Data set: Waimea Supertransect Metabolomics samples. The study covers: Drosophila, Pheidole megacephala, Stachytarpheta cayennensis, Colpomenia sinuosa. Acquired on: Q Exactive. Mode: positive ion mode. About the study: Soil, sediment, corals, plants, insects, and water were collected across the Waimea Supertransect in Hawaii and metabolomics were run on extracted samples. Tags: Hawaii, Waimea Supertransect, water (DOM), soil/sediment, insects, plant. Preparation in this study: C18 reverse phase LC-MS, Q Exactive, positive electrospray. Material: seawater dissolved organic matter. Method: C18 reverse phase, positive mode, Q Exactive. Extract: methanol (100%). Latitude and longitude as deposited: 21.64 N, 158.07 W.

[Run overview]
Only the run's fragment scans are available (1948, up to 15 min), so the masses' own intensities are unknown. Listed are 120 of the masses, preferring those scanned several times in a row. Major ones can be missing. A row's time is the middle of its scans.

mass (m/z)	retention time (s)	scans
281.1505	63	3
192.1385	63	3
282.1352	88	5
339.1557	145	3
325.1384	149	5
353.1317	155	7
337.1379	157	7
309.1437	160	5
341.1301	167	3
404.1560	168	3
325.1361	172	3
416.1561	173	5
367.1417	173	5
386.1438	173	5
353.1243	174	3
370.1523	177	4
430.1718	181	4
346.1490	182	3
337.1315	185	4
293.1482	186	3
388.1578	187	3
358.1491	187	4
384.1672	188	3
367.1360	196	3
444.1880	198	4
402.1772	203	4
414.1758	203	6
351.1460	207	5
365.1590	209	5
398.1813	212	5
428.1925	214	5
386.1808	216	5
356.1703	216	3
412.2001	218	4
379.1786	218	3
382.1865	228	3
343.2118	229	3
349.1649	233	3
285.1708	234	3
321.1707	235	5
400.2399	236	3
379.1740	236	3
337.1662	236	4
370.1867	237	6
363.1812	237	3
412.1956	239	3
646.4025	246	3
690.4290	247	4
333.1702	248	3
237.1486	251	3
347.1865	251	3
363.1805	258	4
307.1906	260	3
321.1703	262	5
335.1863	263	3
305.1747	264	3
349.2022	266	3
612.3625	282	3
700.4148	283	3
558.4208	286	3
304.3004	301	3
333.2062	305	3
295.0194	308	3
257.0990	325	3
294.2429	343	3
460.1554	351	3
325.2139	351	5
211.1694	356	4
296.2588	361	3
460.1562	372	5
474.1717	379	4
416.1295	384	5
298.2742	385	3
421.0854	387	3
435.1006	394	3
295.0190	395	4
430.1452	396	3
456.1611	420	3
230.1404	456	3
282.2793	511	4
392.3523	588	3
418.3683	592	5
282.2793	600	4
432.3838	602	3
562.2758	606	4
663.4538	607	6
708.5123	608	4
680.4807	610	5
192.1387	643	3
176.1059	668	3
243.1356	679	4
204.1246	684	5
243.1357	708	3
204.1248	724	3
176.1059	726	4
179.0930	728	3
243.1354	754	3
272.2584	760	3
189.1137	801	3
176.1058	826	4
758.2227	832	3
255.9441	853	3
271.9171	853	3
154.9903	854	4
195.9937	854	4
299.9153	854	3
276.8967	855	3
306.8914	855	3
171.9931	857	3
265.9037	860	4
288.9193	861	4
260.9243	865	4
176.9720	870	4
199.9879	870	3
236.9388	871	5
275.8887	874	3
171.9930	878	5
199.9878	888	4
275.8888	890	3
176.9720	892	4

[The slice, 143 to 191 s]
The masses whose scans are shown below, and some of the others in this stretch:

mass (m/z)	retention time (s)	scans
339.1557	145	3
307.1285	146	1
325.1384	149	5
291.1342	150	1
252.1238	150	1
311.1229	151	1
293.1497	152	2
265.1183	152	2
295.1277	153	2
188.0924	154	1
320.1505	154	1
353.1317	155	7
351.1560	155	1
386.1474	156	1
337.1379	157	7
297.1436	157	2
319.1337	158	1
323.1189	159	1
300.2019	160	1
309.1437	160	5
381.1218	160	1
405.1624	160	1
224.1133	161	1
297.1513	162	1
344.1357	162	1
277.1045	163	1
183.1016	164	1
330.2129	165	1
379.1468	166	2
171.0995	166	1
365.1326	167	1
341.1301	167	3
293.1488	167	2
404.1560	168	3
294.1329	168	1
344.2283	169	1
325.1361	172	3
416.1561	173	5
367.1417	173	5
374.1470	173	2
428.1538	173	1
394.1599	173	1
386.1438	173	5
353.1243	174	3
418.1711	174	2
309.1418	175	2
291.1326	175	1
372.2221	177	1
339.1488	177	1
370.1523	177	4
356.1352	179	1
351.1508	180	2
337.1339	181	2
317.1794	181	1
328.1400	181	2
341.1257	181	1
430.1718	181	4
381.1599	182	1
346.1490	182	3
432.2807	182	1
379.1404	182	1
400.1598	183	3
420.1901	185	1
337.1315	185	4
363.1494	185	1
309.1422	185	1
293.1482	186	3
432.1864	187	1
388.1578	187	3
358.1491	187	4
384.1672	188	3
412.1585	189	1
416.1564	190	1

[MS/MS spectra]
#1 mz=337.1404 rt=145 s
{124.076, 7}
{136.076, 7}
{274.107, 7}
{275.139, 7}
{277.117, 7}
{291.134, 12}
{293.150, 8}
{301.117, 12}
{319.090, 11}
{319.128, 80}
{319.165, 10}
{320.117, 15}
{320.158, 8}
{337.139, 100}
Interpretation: Ion formula C16H21N2O6+; adduct and structure open. This scan alone may not settle the call.

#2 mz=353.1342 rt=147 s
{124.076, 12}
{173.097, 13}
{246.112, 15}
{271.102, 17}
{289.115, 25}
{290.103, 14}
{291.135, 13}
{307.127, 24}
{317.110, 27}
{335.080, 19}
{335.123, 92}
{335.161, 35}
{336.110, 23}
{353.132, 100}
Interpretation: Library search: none. No confident formula. Mass differences fit NH3 to 336.110. Low-mass fragments fit 124.076 C7H10NO+.

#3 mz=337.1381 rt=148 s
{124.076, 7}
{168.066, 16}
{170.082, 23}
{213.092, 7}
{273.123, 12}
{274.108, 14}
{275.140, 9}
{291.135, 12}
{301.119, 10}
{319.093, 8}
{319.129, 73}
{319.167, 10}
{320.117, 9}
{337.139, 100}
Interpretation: Tentative composition C16H21N2O6+. This scan alone may not settle the call.
Peaks:
  m/z 124.076 C7H10NO+
  m/z 168.066 C8H10NO3+
  m/z 170.082 C8H12NO3+
  m/z 213.092 C14H13O2+
  m/z 273.123 C12H19NO6+•
  m/z 274.108 C15H16NO4+
  m/z 275.140 C15H19N2O3+
  m/z 291.135 C15H19N2O4+
  m/z 301.119 C16H17N2O4+
  m/z 319.129 C16H19N2O5+
  m/z 337.139 C16H21N2O6+ precursor

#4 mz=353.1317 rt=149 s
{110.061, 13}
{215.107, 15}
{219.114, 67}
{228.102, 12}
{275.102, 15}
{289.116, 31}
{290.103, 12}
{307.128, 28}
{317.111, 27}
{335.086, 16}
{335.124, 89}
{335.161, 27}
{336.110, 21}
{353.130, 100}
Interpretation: Tentative composition C17H19F2N2O4+. This scan alone may not settle the call.

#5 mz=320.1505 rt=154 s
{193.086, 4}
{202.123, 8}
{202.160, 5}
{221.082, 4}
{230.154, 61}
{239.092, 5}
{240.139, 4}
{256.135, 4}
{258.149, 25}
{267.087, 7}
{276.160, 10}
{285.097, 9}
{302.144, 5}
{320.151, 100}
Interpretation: Ion C17H22NO5+, likely [M+H]+ of C17H21NO5; structure open.
Peaks:
  m/z 193.086 C11H13O3+
  m/z 202.123 C13H16NO+
  m/z 202.160 C14H20N+
  m/z 221.082 C12H13O4+
  m/z 230.154 C15H20NO+
  m/z 239.092 C12H15O5+
  m/z 240.139 C16H18NO+
  m/z 256.135 C16H18NO2+
  m/z 258.149 C16H20NO2+
  m/z 276.160 C16H22NO3+
  m/z 320.151 C17H22NO5+ precursor

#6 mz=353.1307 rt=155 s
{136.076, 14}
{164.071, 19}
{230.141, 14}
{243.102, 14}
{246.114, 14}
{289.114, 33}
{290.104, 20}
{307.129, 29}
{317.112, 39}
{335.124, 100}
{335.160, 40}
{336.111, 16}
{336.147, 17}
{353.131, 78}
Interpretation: Reads as metal adduct ion.

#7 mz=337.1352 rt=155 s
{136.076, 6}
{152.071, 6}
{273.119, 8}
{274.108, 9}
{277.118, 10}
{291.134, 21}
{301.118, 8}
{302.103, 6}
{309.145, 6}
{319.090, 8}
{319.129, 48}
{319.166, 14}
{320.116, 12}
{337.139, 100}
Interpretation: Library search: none. No confident formula. Mass differences fit CH2O2 + H2O to 273.119. Low-mass fragments fit 152.071 C8H10NO2+.

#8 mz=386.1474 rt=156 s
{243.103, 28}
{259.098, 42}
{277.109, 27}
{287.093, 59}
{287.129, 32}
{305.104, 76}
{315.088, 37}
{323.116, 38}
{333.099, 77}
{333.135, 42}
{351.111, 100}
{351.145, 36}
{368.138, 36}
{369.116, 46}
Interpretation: Ion formula C17H24NO9+; adduct and structure open.
Peaks:
  m/z 243.103 C15H15O3+
  m/z 259.098 C15H15O4+
  m/z 277.109 C15H17O5+
  m/z 287.093 C16H15O5+
  m/z 305.104 C16H17O6+
  m/z 315.088 C17H15O6+
  m/z 333.099 C17H17O7+

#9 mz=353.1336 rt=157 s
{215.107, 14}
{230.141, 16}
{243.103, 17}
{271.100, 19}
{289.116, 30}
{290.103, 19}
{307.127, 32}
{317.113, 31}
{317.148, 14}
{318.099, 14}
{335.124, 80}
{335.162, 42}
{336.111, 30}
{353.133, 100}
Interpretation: Reads as metal adduct ion.

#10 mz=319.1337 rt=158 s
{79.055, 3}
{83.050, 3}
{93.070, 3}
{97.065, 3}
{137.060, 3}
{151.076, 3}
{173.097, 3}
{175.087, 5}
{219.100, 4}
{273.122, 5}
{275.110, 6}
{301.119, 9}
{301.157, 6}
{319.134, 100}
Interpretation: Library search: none. No confident formula. Low-mass fragments fit 97.065 C6H9O+, 93.070 C7H9+, 83.050 C5H7O+, 79.055 C6H7+.

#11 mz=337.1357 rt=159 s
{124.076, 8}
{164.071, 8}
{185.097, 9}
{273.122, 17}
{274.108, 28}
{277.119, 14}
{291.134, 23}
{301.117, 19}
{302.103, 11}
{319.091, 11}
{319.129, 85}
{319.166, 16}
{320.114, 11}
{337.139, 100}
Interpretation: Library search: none. No confident formula. Mass differences fit 2 H2O to 301.117.

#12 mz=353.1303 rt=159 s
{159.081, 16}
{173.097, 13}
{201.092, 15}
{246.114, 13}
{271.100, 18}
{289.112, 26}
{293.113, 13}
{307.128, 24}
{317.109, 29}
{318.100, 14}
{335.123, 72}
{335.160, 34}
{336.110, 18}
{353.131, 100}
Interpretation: Probably not a sample metabolite as such: calcium adduct ion, CaC16H26N2O2Cl+.

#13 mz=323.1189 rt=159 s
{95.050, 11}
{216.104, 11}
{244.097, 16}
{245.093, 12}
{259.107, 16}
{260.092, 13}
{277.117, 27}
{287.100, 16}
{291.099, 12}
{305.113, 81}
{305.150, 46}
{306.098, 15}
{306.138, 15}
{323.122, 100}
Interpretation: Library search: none. No confident formula. Mass differences fit 2 H2O to 287.100. Low-mass fragments fit 95.050 C6H7O+.

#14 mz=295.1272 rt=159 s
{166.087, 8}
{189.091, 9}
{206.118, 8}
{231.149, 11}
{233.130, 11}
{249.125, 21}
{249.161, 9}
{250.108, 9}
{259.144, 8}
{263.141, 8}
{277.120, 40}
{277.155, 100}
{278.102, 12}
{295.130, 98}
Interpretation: Tentative composition C14H19N2O5+.

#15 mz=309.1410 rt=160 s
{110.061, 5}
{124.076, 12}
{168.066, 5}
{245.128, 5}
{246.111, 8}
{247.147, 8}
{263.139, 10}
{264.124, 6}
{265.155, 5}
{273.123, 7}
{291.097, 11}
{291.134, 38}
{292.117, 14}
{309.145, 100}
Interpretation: Reads as metal adduct ion.

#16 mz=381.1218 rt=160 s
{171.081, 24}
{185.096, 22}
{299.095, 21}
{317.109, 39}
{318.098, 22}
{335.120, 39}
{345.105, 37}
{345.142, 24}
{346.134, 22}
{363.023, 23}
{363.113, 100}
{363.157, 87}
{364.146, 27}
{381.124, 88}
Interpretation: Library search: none. No confident formula. Mass differences fit H2O to 363.113.

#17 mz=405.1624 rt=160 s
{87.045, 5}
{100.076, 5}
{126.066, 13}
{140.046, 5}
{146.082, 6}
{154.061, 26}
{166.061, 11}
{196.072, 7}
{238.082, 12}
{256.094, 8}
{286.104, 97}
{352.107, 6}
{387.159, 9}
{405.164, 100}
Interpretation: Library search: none. Ranked ion formulas (unconfirmed): C15H25N4O9+ 0.34. Low-mass fragments fit 154.061 C6H8N3O2+, 146.082 C6H12NO3+, 140.046 C5H6N3O2+, 126.066 C5H8N3O+, 100.076 C5H10NO+.

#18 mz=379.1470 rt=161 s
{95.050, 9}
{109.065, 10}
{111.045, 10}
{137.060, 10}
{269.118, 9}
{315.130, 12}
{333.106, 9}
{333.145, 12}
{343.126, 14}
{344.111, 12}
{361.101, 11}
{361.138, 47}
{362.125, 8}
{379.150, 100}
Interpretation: Tentative composition C19H21F2N2O4+. This scan alone may not settle the call.
Peaks:
  m/z 109.065 C7H9O+
  m/z 111.045 C6H7O2+
  m/z 137.060 C8H9O2+
  m/z 269.118 C17H17O3+
  m/z 315.130 C15H19F2NO4+•
  m/z 333.106 C17H15F2N2O3+
  m/z 343.126 C19H17F2N2O2+
  m/z 344.111 C19H16F2NO3+
  m/z 361.138 C19H19F2N2O3+
  m/z 379.150 C19H21F2N2O4+ precursor

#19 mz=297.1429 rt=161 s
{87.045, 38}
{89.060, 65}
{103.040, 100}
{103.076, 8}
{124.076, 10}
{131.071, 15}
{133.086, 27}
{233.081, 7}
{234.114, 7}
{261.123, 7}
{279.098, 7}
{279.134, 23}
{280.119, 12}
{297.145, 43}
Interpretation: Probably not a sample metabolite as such: magnesium adduct ion, MgC10H26N2O4Cl+.

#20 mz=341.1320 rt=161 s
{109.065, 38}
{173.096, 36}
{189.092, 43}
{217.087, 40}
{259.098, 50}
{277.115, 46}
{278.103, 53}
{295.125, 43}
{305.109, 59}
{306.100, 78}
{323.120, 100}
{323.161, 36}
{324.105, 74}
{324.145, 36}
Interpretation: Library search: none. No confident formula. Low-mass fragments fit 109.065 C7H9O+.

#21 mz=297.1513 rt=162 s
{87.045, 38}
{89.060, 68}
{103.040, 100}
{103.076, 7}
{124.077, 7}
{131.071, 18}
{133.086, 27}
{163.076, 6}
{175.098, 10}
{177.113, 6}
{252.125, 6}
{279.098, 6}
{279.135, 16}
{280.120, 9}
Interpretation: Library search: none. No confident formula. Low-mass fragments fit 131.071 C6H11O3+, 103.076 C5H11O2+, 103.040 C4H7O3+, 89.060 C4H9O2+, 87.045 C4H7O2+. Commonly read as 89.060 (polyethylene glycol unit), though other structures fit.

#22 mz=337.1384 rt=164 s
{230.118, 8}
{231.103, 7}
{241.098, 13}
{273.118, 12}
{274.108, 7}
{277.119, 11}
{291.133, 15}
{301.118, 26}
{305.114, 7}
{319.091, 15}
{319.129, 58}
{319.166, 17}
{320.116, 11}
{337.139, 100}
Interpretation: Tentative composition C16H21N2O6+.
Peaks:
  m/z 230.118 C14H16NO2+
  m/z 231.103 C14H15O3+
  m/z 241.098 C14H13N2O2+
  m/z 274.108 C15H16NO4+
  m/z 277.119 C14H17N2O4+
  m/z 305.114 C15H17N2O5+
  m/z 319.129 C16H19N2O5+
  m/z 337.139 C16H21N2O6+ precursor

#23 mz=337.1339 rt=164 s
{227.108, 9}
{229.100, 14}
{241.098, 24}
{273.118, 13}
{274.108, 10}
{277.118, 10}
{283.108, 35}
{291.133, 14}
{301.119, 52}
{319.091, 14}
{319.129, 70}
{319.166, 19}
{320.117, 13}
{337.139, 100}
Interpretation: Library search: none. No confident formula. Mass differences fit CH2O2 + H2O to 273.118.

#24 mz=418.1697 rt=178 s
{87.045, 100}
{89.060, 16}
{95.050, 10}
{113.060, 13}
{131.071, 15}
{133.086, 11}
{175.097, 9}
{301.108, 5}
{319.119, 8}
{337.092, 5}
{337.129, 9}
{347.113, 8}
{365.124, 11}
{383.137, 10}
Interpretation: Tentative composition C18H28NO10+.
Peaks:
  m/z 87.045 C4H7O2+
  m/z 89.060 C4H9O2+
  m/z 95.050 C6H7O+
  m/z 113.060 C6H9O2+
  m/z 131.071 C6H11O3+
  m/z 133.086 C6H13O3+
  m/z 175.097 C8H15O4+
  m/z 301.108 C17H17O5+
  m/z 319.119 C17H19O6+
  m/z 337.092 C16H17O8+
  m/z 337.129 C17H21O7+
  m/z 347.113 C18H19O7+
  m/z 365.124 C18H21O8+
  m/z 383.137 C18H23O9+

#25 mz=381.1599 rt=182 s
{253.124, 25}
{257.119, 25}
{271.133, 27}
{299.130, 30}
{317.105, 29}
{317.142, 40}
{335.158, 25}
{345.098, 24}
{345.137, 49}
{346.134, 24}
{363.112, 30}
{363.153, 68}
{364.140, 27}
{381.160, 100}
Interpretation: Probably not a sample metabolite as such: calcium adduct ion, CaC13H31N3O5S+. This scan alone may not settle the call.

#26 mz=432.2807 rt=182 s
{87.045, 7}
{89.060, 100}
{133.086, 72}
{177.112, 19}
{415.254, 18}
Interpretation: [M+NH4]+ of C18H38O10, probably Nonaethylene glycol, OCCOCCOCCOCCOCCOCCOCCOCCOCCO. Likely class: Organooxygen compounds.
Structure candidates for C18H38O10 [M+NH4]+, most likely first:
  Nonaethylene glycol, OCCOCCOCCOCCOCCOCCOCCOCCOCCO, p=0.86
  something else, p=0.14
Peaks:
  m/z 87.045 C4H7O2+
  m/z 89.060 C4H9O2+ (piece *CCOCCO)
  m/z 133.086 C6H13O3+ (piece *CCOCCOCCO)
  m/z 177.112 C8H17O4+ (piece *CCOCCOCCOCCO)
  m/z 415.254 C18H39O10+

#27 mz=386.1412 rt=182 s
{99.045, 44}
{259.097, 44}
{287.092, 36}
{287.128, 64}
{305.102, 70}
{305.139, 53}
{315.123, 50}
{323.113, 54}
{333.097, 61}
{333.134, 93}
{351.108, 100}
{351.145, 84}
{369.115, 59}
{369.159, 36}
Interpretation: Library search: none. No confident formula. Mass differences fit NH3 to 369.115. Low-mass fragments fit 99.045 C5H7O2+.

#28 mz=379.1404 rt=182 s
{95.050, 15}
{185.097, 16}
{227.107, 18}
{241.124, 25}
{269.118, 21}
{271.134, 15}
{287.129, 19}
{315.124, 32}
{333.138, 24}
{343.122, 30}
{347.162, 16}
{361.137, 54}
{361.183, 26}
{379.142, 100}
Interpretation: Ion C19H23O8+, likely [M+H]+ of C19H22O8; structure open.
Peaks:
  m/z 95.050 C6H7O+
  m/z 185.097 C13H13O+
  m/z 227.107 C15H15O2+
  m/z 241.124 C16H17O2+
  m/z 269.118 C17H17O3+
  m/z 271.134 C17H19O3+
  m/z 287.129 C17H19O4+
  m/z 315.124 C18H19O5+
  m/z 379.142 C19H23O8+ precursor

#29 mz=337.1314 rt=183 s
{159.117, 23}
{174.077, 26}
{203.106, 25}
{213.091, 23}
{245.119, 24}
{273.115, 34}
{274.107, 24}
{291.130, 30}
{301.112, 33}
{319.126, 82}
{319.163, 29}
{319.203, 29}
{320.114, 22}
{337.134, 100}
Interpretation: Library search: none. No confident formula. Mass differences fit 2 H2O to 301.112, CH2O2 + H2O to 273.115.

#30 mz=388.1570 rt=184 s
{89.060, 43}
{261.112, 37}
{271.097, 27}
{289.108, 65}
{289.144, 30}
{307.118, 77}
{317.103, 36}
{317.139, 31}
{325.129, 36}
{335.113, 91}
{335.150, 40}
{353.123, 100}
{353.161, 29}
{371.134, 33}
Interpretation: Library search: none. No confident formula. Low-mass fragments fit 89.060 C4H9O2+. Commonly read as 89.060 (polyethylene glycol unit), though other structures fit.

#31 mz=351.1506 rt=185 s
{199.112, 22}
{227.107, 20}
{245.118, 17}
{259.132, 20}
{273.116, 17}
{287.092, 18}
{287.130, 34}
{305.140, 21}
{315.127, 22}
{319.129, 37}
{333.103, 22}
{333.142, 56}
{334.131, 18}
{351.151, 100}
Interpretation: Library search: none. No confident formula. Mass differences fit H2O to 333.142.

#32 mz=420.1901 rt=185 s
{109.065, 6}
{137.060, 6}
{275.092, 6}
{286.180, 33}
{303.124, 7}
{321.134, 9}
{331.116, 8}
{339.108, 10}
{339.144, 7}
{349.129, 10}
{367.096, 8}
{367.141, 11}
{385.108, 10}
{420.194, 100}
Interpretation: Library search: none. No confident formula. Low-mass fragments fit 109.065 C7H9O+.

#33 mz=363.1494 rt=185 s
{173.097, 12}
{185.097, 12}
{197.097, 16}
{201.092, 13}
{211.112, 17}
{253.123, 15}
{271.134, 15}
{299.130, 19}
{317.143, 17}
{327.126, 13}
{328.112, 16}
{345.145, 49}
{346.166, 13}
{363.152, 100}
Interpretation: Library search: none. No confident formula.

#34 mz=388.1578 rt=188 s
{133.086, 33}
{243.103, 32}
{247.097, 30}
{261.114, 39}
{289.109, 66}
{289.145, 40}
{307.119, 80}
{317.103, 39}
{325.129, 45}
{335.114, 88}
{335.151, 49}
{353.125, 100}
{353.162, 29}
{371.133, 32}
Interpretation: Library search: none. No confident formula. Mass differences fit NH3 to 371.133.

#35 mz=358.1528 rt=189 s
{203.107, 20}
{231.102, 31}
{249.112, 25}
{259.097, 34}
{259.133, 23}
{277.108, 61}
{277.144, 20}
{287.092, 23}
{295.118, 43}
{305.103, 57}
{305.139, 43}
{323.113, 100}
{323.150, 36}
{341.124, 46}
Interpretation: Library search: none. No confident formula.

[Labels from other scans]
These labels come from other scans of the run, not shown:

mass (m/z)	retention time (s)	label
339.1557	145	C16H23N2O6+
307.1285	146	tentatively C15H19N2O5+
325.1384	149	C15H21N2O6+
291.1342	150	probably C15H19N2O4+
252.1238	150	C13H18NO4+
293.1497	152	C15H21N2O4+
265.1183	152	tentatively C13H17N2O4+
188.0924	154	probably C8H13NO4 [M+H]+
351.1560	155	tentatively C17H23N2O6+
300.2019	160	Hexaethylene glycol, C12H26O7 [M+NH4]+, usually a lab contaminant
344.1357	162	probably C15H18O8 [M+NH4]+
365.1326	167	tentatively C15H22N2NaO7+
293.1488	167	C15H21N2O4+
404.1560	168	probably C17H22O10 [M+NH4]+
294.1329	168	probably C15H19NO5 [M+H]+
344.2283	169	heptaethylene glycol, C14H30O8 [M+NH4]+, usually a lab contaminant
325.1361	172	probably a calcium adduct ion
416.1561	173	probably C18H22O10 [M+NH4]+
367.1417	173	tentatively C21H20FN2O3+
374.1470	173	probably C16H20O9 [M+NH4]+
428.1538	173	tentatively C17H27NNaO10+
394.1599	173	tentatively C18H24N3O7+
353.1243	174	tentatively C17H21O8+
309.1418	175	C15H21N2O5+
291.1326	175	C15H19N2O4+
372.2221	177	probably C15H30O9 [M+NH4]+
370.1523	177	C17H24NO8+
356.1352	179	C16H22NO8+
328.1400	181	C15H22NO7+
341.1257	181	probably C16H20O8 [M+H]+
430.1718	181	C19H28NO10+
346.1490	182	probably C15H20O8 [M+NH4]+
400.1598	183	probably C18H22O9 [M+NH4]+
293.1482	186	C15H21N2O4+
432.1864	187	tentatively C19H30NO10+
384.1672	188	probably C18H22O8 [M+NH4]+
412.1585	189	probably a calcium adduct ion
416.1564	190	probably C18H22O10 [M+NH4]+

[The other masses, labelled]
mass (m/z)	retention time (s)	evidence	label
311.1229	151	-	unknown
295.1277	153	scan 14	tentatively C14H19N2O5+
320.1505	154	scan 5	probably C17H21NO5 [M+H]+
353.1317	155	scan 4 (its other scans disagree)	tentatively C17H19F2N2O4+
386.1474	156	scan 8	C17H24NO9+
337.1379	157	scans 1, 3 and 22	probably C16H21N2O6+
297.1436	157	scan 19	probably a magnesium adduct ion
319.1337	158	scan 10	unknown
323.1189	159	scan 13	unknown
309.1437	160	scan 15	probably a metal adduct ion
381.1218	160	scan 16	unknown
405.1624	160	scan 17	unknown
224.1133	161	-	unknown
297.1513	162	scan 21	unknown
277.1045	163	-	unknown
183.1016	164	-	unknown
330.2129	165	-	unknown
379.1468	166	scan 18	tentatively C19H21F2N2O4+
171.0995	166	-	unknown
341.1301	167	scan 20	unknown
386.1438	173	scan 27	unknown
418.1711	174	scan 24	tentatively C18H28NO10+
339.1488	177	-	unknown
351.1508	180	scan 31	unknown
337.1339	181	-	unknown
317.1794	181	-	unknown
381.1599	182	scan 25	probably a calcium adduct ion
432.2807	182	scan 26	likely Nonaethylene glycol, C18H38O10 [M+NH4]+, usually a lab contaminant
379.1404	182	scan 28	probably C19H22O8 [M+H]+
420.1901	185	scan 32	unknown
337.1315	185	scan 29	unknown
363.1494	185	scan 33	unknown
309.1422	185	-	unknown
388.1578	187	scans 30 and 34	unknown
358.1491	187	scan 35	unknown